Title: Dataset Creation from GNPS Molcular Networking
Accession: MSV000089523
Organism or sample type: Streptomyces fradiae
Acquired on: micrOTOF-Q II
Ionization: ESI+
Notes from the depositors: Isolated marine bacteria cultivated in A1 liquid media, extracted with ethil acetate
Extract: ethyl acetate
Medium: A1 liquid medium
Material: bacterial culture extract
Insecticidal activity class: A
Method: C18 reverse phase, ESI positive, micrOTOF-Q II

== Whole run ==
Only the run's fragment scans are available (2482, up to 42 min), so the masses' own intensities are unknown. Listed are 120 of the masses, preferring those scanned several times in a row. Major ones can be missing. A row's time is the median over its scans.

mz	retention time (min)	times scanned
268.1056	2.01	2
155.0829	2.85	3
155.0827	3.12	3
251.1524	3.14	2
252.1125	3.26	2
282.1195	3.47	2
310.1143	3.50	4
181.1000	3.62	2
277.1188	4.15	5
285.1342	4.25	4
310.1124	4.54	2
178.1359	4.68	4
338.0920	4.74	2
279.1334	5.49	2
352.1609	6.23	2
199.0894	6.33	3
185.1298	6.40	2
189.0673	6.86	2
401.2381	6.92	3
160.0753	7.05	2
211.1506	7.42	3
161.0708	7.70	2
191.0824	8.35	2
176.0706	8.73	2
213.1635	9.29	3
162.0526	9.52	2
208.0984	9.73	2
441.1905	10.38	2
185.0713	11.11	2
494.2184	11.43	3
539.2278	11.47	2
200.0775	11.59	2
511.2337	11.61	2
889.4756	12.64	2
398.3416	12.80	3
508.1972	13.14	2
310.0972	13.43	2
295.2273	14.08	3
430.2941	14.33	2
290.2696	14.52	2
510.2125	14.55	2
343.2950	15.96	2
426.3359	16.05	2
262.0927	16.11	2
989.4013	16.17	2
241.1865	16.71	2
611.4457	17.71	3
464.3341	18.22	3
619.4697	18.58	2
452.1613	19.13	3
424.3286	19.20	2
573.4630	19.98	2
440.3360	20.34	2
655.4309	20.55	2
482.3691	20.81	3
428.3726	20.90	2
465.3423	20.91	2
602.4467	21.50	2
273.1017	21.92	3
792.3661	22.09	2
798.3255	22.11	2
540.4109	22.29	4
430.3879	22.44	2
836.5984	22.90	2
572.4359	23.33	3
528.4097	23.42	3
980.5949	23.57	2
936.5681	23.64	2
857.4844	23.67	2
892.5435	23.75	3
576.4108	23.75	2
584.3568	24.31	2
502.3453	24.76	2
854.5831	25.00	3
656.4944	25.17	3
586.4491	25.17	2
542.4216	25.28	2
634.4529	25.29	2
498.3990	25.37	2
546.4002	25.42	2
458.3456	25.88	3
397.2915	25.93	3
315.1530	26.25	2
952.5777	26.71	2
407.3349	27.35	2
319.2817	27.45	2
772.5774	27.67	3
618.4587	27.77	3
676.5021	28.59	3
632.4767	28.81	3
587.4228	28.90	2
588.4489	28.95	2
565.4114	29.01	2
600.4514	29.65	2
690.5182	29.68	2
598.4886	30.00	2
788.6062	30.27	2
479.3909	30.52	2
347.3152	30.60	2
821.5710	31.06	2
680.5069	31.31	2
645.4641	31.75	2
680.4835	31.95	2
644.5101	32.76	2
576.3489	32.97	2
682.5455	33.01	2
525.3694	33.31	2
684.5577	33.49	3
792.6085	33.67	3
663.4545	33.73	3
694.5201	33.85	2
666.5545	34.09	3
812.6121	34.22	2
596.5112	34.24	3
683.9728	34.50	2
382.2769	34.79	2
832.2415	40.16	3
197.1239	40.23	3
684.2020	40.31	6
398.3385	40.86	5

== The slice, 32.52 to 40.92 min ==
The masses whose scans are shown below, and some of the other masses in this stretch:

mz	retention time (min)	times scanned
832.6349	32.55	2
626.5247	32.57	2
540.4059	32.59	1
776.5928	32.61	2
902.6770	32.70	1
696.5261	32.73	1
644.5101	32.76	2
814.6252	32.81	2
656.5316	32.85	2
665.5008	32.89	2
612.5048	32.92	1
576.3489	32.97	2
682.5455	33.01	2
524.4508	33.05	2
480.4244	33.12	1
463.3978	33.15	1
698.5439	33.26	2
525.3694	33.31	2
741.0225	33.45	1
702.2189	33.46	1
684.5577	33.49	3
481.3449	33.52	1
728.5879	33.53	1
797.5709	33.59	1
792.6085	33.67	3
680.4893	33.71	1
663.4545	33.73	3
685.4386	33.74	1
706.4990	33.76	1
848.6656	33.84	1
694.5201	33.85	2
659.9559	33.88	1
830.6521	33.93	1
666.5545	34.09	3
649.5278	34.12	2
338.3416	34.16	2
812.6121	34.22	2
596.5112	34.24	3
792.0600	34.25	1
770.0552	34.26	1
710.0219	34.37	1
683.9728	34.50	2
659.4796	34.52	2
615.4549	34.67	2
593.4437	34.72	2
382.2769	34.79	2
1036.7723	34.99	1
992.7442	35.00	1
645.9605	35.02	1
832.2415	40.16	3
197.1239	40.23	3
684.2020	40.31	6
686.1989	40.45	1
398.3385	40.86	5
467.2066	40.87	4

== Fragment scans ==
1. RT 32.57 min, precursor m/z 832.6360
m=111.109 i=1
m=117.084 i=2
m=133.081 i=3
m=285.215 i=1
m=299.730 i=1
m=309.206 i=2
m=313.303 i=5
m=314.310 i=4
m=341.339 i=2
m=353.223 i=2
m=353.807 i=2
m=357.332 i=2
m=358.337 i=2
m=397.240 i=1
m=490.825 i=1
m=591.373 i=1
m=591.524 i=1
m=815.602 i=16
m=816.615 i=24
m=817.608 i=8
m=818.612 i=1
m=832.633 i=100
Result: Likely formula C42H86O14 ([M+NH4]+, ion C42H90NO14+).

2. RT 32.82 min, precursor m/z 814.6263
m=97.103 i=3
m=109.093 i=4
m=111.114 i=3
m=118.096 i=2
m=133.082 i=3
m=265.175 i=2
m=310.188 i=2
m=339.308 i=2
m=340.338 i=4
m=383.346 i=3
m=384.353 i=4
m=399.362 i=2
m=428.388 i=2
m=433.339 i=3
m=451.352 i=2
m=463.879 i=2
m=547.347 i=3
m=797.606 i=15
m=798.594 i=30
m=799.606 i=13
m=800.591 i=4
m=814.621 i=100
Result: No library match. No formula scored well. Low-mass fragments fit 118.096 C4H12N3O+, 111.114 C8H15+.

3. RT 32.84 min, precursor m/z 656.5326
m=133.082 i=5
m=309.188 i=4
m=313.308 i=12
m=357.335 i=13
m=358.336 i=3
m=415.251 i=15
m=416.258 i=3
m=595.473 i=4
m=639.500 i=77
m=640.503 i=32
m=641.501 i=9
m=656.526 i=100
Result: Best ion formula, uncertain: C34H74NO10+. (p = 0.83). Class: Organooxygen compounds.
Assigned peaks:
  656.526 C34H74NO10+ precursor
  639.500 C34H71O10+ (NH3 lost)
  595.473 C32H67O9+ (C2H7NO lost)
  415.251 C18H39O10+
  357.335 C22H45O3+
  313.308 C20H41O2+
  309.188 C14H29O7+

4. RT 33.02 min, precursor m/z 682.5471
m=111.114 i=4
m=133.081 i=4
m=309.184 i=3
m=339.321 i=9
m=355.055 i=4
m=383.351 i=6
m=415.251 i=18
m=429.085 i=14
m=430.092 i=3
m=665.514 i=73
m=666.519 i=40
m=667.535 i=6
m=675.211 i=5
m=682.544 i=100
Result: Best ion formula, uncertain: C36H76NO10+. (p = 0.84).
Assigned peaks:
  666.519 C35H72NO10+ (CH4 lost)
  665.514 C36H73O10+ (NH3 lost)
  415.251 C18H39O10+
  339.321 C22H43O2+
  309.184 C21H25O2+
  111.114 C8H15+

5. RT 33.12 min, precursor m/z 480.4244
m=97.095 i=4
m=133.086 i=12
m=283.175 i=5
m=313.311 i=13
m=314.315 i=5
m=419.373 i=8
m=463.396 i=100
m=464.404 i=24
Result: Likely formula C26H54O6 ([M+NH4]+, ion C26H58NO6+). (p = 0.93). Class: Organooxygen compounds.
Chance of each structure for C26H54O6 [M+NH4]+:
  2-[2-[2-[2-(2-hexadecoxyethoxy)ethoxy]ethoxy]ethoxy]ethanol, CCCCCCCCCCCCCCCCOCCOCCOCCOCCOCCO, p=0.46
  not listed, p=0.54
Assigned peaks:
  463.396 C26H55O6+ (NH3 lost)
  419.373 C24H51O5+ (C2H7NO lost)

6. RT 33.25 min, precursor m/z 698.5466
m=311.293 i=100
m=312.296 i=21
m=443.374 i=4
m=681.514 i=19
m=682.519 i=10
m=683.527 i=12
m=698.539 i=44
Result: Tentatively CCCCCCCCCCCCCCCCCC(=O)OCCOCCOCCOCCOCCOCCOCCOCCOCCO or a related isomer (C36H72O11, [M+NH4]+). (p = 0.68). Class: Fatty Acyls.
Assigned peaks:
  698.539 C36H76NO11+ precursor
  681.514 C36H73O11+ (NH3 lost)
  311.293 C20H39O2+

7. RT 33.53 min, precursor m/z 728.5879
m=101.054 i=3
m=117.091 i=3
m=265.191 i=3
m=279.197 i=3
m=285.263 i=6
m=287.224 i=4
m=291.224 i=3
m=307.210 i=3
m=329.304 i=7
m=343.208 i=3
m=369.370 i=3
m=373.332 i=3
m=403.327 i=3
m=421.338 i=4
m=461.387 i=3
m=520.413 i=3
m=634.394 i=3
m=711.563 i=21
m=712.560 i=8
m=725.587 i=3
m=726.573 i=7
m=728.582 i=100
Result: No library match. Tentative formulas, best first: C42H83NO6P+, score 0.19. Precursor loses NH3 to 711.563.

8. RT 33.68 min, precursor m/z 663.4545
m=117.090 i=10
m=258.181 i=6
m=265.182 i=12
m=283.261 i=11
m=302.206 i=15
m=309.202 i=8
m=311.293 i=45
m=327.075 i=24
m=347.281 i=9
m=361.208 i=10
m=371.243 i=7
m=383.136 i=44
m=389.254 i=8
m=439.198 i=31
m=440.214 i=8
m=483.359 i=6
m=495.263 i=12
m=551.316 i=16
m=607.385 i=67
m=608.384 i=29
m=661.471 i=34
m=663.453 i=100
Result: Likely formula C42H63O4P ([M+H]+, ion C42H64O4P+). (p = 0.77). Class: Organic phosphoric acids and derivatives.
Chance of each structure for C42H63O4P [M+H]+:
  Tris(2,4-di-tert-butylphenyl)phosphate, CC(C)(C)c1ccc(OP(=O)(Oc2ccc(C(C)(C)C)cc2C(C)(C)C)Oc2ccc(C(C)(C)C)cc2C(C)(C)C)c(C(C)(C)C)c1, p=0.22
  tris[3,5-di(butan-2-yl)phenyl] phosphate, CCC(C)c1cc(OP(=O)(Oc2cc(C(C)CC)cc(C(C)CC)c2)Oc2cc(C(C)CC)cc(C(C)CC)c2)cc(C(C)CC)c1, p=0.03
  not listed, p=0.75
Assigned peaks:
  663.453 C42H64O4P+ precursor
  607.385 C38H56O4P+ (C4H8 lost)
  495.263 C30H40O4P+
  439.198 C26H32O4P+
  383.136 C22H24O4P+

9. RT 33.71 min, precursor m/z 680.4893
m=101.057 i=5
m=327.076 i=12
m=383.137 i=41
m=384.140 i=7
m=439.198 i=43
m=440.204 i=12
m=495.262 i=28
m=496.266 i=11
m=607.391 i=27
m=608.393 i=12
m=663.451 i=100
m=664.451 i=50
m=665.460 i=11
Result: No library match. Tentative formulas, best first: C42H66NO6+, score 0.10.

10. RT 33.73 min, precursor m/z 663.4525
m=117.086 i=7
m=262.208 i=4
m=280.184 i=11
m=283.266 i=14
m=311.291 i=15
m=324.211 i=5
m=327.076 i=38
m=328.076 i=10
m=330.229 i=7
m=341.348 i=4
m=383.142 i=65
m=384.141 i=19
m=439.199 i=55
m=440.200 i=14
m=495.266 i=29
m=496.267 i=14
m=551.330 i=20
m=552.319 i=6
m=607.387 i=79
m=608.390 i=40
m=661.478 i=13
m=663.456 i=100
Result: [M+H]+ of C42H63O4P. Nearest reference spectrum Tris(2,4-di-tert-butylphenyl)phosphate, C(C)(C)(C)c1ccc(OP(=O)(Oc2ccc(C(C)(C)C)cc2C(C)(C)C)Oc2ccc(C(C)(C)C)cc2C(C)(C)C)c(C(C)(C)C)c1; the fit is partial, so an isomer is as likely. Compound class: Organic phosphoric acids and derivatives.
Assigned peaks:
  663.456 C42H64O4P+ precursor
  607.387 C38H56O4P+ (C4H8 lost)
  551.330 C34H48O4P+
  495.266 C30H40O4P+
  439.199 C26H32O4P+
  383.142 C22H24O4P+

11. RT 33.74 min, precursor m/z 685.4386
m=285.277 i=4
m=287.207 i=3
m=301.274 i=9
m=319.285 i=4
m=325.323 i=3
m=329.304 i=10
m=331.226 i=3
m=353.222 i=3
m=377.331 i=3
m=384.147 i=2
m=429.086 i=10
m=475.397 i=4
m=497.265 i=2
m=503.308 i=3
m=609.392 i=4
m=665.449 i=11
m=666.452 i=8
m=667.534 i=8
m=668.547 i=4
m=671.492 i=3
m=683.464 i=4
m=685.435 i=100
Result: Elutes with scan 10, and the two masses fit one molecule, C42H63O4P, as [M+H]+ there and [M+Na]+ here. That would make the ion C42H63NaO4P+.

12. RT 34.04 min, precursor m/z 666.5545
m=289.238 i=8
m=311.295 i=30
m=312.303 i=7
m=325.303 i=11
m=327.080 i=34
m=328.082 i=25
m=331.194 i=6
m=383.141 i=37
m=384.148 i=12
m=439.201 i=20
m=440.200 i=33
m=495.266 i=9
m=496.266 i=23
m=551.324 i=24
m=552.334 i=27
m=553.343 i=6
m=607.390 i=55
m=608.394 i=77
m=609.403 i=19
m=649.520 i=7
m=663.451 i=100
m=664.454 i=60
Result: Best ion formula, uncertain: C36H76NO9+. A better scan would help confirm this. Some main peaks are unassigned, so the spectrum may be mixed.

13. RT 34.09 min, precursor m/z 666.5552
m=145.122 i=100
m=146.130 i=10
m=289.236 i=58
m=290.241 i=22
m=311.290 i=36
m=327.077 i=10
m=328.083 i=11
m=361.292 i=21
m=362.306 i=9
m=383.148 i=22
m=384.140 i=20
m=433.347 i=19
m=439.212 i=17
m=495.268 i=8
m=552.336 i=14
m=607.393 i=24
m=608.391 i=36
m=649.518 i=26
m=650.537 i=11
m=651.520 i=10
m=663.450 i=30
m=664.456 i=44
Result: Likely formula C36H72O9 ([M+NH4]+, ion C36H76NO9+). A better scan would help confirm this. (p = 0.78).
Chance of each structure for C36H72O9 [M+NH4]+:
  1,6,11,16,21,26,31,36,41-nonaoxacyclopentatetracontane, C1CCOCCCCOCCCCOCCCCOCCCCOCCCCOCCCCOCCCCOCCCCOC1, p=0.34
  not listed, p=0.66
Assigned peaks:
  649.518 C36H73O9+ (NH3 lost)
  433.347 C24H49O6+
  362.306 C23H40NO2+
  361.292 C20H41O5+
  311.290 C20H39O2+
  289.236 C16H33O4+
  145.122 C8H17O2+

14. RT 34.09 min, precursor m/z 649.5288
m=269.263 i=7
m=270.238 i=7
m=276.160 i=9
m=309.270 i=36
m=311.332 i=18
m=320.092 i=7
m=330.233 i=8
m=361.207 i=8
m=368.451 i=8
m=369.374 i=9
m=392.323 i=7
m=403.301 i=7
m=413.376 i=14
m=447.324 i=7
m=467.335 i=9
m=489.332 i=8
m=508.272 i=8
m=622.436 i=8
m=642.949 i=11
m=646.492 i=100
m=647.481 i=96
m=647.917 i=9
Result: Elutes with scan 13, and the two masses fit one molecule, C36H72O9, as [M+NH4]+ there and [M+H]+ here. That would make the ion C36H73O9+.

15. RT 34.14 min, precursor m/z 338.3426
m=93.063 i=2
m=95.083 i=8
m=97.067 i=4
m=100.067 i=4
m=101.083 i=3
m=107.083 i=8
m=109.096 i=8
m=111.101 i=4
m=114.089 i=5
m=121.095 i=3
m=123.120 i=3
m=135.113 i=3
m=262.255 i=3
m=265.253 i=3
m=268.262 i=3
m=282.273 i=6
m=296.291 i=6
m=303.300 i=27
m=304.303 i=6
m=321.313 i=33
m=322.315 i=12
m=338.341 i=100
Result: Likely formula C22H43NO ([M+H]+, ion C22H44NO+). (p = 0.82).
Assigned peaks:
  338.341 C22H44NO+ precursor
  321.313 C22H41O+ (NH3 lost)
  303.300 C22H39+ (H2O + NH3 lost)
  296.291 C19H38NO+ (C3H6 lost)
  268.262 C17H34NO+ (C5H10 lost)
  265.253 C18H33O+ (C4H11N lost)
  114.089 C6H12NO+
  107.083 C8H11+

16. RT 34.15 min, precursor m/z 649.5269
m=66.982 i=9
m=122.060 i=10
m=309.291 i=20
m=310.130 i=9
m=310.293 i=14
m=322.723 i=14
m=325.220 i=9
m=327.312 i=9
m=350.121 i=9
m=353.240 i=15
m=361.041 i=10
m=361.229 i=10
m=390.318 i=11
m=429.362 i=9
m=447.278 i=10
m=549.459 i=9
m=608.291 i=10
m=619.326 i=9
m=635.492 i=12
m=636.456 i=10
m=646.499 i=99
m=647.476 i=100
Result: Comes out with scan 13, and the two masses fit one molecule, C36H72O9, as [M+NH4]+ there and [M+H]+ here. The ion is then C36H73O9+.

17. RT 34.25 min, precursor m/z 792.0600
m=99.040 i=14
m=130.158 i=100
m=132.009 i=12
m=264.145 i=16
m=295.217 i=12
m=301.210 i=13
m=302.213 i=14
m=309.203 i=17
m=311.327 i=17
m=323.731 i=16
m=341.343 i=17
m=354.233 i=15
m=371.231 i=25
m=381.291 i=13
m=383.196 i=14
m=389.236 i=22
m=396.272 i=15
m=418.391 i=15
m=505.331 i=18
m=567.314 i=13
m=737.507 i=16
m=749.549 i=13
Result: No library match. No formula scored well. Low-mass fragments fit 130.158 C8H20N+.

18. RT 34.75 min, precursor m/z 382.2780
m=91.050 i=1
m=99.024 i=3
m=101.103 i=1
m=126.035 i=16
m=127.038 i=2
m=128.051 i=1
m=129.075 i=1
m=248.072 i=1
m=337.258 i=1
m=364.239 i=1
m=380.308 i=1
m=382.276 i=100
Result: Best ion formula, uncertain: C22H40NO2S+. A better scan would help confirm this. (p = 0.73).
Chance of each structure for C22H39NO2S [M+H]+:
  CCCCCCCCCCCCCCCC(=O)OCCc1scnc1C (in silico), p=0.15
  not listed, p=0.85
Assigned peaks:
  382.276 C22H40NO2S+ precursor
  337.258 C21H37OS+ (CH3NO lost)
  128.051 C6H10NS+
  126.035 C6H8NS+

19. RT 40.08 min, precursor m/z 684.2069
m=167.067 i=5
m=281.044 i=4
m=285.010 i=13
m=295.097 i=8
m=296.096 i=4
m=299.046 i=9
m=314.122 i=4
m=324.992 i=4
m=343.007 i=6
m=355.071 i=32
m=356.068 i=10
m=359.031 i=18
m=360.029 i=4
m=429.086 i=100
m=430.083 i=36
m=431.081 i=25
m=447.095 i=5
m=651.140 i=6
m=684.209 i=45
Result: Likely siloxane background ion. A better scan would help confirm this. (p = 0.93)

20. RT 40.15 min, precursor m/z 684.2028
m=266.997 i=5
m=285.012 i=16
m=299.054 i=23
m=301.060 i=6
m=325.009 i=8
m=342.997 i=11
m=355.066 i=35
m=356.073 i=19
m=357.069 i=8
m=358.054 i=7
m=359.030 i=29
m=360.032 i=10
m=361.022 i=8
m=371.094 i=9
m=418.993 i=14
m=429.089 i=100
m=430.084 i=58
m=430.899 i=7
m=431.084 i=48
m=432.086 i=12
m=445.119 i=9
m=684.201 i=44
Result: Likely siloxane background ion. (p = 0.95)

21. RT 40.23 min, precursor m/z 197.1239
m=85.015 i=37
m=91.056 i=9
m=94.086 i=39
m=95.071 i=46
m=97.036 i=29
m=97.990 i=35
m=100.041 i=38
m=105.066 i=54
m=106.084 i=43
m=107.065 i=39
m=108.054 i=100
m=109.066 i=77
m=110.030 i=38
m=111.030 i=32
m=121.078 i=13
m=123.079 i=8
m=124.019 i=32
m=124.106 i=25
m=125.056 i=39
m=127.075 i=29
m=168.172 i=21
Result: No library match. No formula scored well. Low-mass fragments fit 106.084 C4H12NO2+.

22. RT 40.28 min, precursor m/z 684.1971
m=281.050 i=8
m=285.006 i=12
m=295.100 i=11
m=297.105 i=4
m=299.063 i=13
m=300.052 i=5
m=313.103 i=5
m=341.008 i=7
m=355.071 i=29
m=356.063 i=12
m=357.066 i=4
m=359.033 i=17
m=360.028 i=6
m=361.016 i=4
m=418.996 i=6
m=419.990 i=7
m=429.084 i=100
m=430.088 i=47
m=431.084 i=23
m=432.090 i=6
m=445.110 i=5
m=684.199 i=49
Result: Likely siloxane background ion. A better scan would help confirm this. (p = 0.88)

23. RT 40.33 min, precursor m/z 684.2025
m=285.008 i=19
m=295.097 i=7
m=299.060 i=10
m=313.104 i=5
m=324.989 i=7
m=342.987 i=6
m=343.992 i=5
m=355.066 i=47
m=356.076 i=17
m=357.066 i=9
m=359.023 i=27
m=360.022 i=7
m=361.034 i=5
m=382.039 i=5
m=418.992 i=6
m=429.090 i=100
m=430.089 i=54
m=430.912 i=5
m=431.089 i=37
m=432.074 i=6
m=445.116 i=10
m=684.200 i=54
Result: Likely siloxane background ion. A better scan would help confirm this. (p = 0.90)

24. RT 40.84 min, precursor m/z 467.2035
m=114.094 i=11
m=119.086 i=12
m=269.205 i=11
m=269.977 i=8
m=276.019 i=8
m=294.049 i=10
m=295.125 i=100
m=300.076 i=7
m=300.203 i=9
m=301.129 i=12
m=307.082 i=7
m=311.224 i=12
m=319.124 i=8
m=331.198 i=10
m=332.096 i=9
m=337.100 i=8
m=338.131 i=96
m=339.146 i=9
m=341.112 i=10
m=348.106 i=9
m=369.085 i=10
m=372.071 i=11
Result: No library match. Tentative formulas, best first: C23H32KN4O4+, score 0.60. The first would be C23H32N4O4 as [M+K]+. If C23H32KN4O4+: fragments: 348.106 C18H19KN3O2+, 341.112 C18H22KO4+, 338.131 C22H21KN+, 332.096 C14H19KN3O4+, 311.224 C19H27N4+, 300.076 C13H15KN3O3+, 294.049 C15H13KNO3+, 119.086 C9H11+.

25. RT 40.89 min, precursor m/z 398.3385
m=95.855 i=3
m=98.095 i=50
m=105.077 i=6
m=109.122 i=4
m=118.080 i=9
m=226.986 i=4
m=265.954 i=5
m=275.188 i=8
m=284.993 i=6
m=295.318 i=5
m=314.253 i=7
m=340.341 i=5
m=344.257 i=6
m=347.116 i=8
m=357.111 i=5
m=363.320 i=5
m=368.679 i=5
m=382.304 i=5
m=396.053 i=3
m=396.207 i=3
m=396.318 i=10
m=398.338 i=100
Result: Best ion formula, uncertain: C27H44NO+. A better scan would help confirm this.

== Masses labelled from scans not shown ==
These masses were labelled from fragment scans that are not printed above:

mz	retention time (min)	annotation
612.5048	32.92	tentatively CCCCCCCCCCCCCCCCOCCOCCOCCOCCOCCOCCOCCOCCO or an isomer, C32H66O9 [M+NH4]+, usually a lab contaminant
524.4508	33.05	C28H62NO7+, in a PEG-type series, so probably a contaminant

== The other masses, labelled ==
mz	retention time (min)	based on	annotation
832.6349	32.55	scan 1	probably C42H86O14 [M+NH4]+
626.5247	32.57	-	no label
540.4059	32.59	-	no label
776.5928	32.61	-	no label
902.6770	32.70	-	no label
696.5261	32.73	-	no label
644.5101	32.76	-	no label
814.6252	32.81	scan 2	no label
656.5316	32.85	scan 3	tentatively C34H74NO10+, in a PEG-type series, so probably a contaminant
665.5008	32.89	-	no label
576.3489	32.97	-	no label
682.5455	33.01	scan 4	tentatively C36H76NO10+
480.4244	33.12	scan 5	probably C26H54O6 [M+NH4]+, in a PEG-type series, so probably a contaminant
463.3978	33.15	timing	probably [M+H]+ of the molecule that gives 480.4244 (C26H54O6), in a PEG-type series, so probably a contaminant
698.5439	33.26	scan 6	tentatively CCCCCCCCCCCCCCCCCC(=O)OCCOCCOCCOCCOCCOCCOCCOCCOCCO or an isomer, C36H72O11 [M+NH4]+, usually a lab contaminant
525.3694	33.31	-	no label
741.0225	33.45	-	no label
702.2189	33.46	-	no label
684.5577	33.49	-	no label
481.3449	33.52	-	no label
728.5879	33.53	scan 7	no label
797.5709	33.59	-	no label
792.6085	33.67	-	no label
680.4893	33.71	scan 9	no label
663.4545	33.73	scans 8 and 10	tentatively Tris(2,4-di-tert-butylphenyl)phosphate or an isomer, C42H63O4P [M+H]+, usually a lab contaminant
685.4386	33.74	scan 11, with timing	probably [M+Na]+ of the molecule that gives 663.4545 (tentatively Tris(2,4-di-tert-butylphenyl)phosphate or an isomer), usually a lab contaminant
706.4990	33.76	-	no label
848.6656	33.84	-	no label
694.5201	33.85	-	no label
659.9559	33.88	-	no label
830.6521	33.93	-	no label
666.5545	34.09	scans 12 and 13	probably C36H72O9 [M+NH4]+
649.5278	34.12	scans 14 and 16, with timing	probably [M+H]+ of the molecule that gives 666.5545 (C36H72O9)
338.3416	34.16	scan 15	probably C22H43NO [M+H]+
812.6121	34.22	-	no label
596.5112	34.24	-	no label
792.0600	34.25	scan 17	no label
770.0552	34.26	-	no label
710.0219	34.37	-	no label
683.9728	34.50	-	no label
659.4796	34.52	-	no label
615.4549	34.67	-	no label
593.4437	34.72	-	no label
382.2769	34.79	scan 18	tentatively C22H40NO2S+
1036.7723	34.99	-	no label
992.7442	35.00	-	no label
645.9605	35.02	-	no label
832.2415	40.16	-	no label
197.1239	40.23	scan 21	no label
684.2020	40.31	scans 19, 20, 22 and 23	probably a siloxane background ion
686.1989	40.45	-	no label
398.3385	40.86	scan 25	tentatively C27H44NO+
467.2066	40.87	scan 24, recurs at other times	no label (perhaps background, or a peak's tail)

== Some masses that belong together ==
- At 33.12 min, 2 masses probably come from one molecule, C26H54O6, in a PEG-type series, so probably a contaminant: 480.4244 [M+NH4]+ and 463.3978 [M+H]+.
- At 33.73 min, 2 masses probably come from one molecule, tentatively Tris(2,4-di-tert-butylphenyl)phosphate or an isomer (C42H63O4P), usually a lab contaminant: 663.4545 [M+H]+ and 685.4386 [M+Na]+.
- At 34.09 min, 2 masses probably come from one molecule, C36H72O9: 666.5545 [M+NH4]+ and 649.5278 [M+H]+.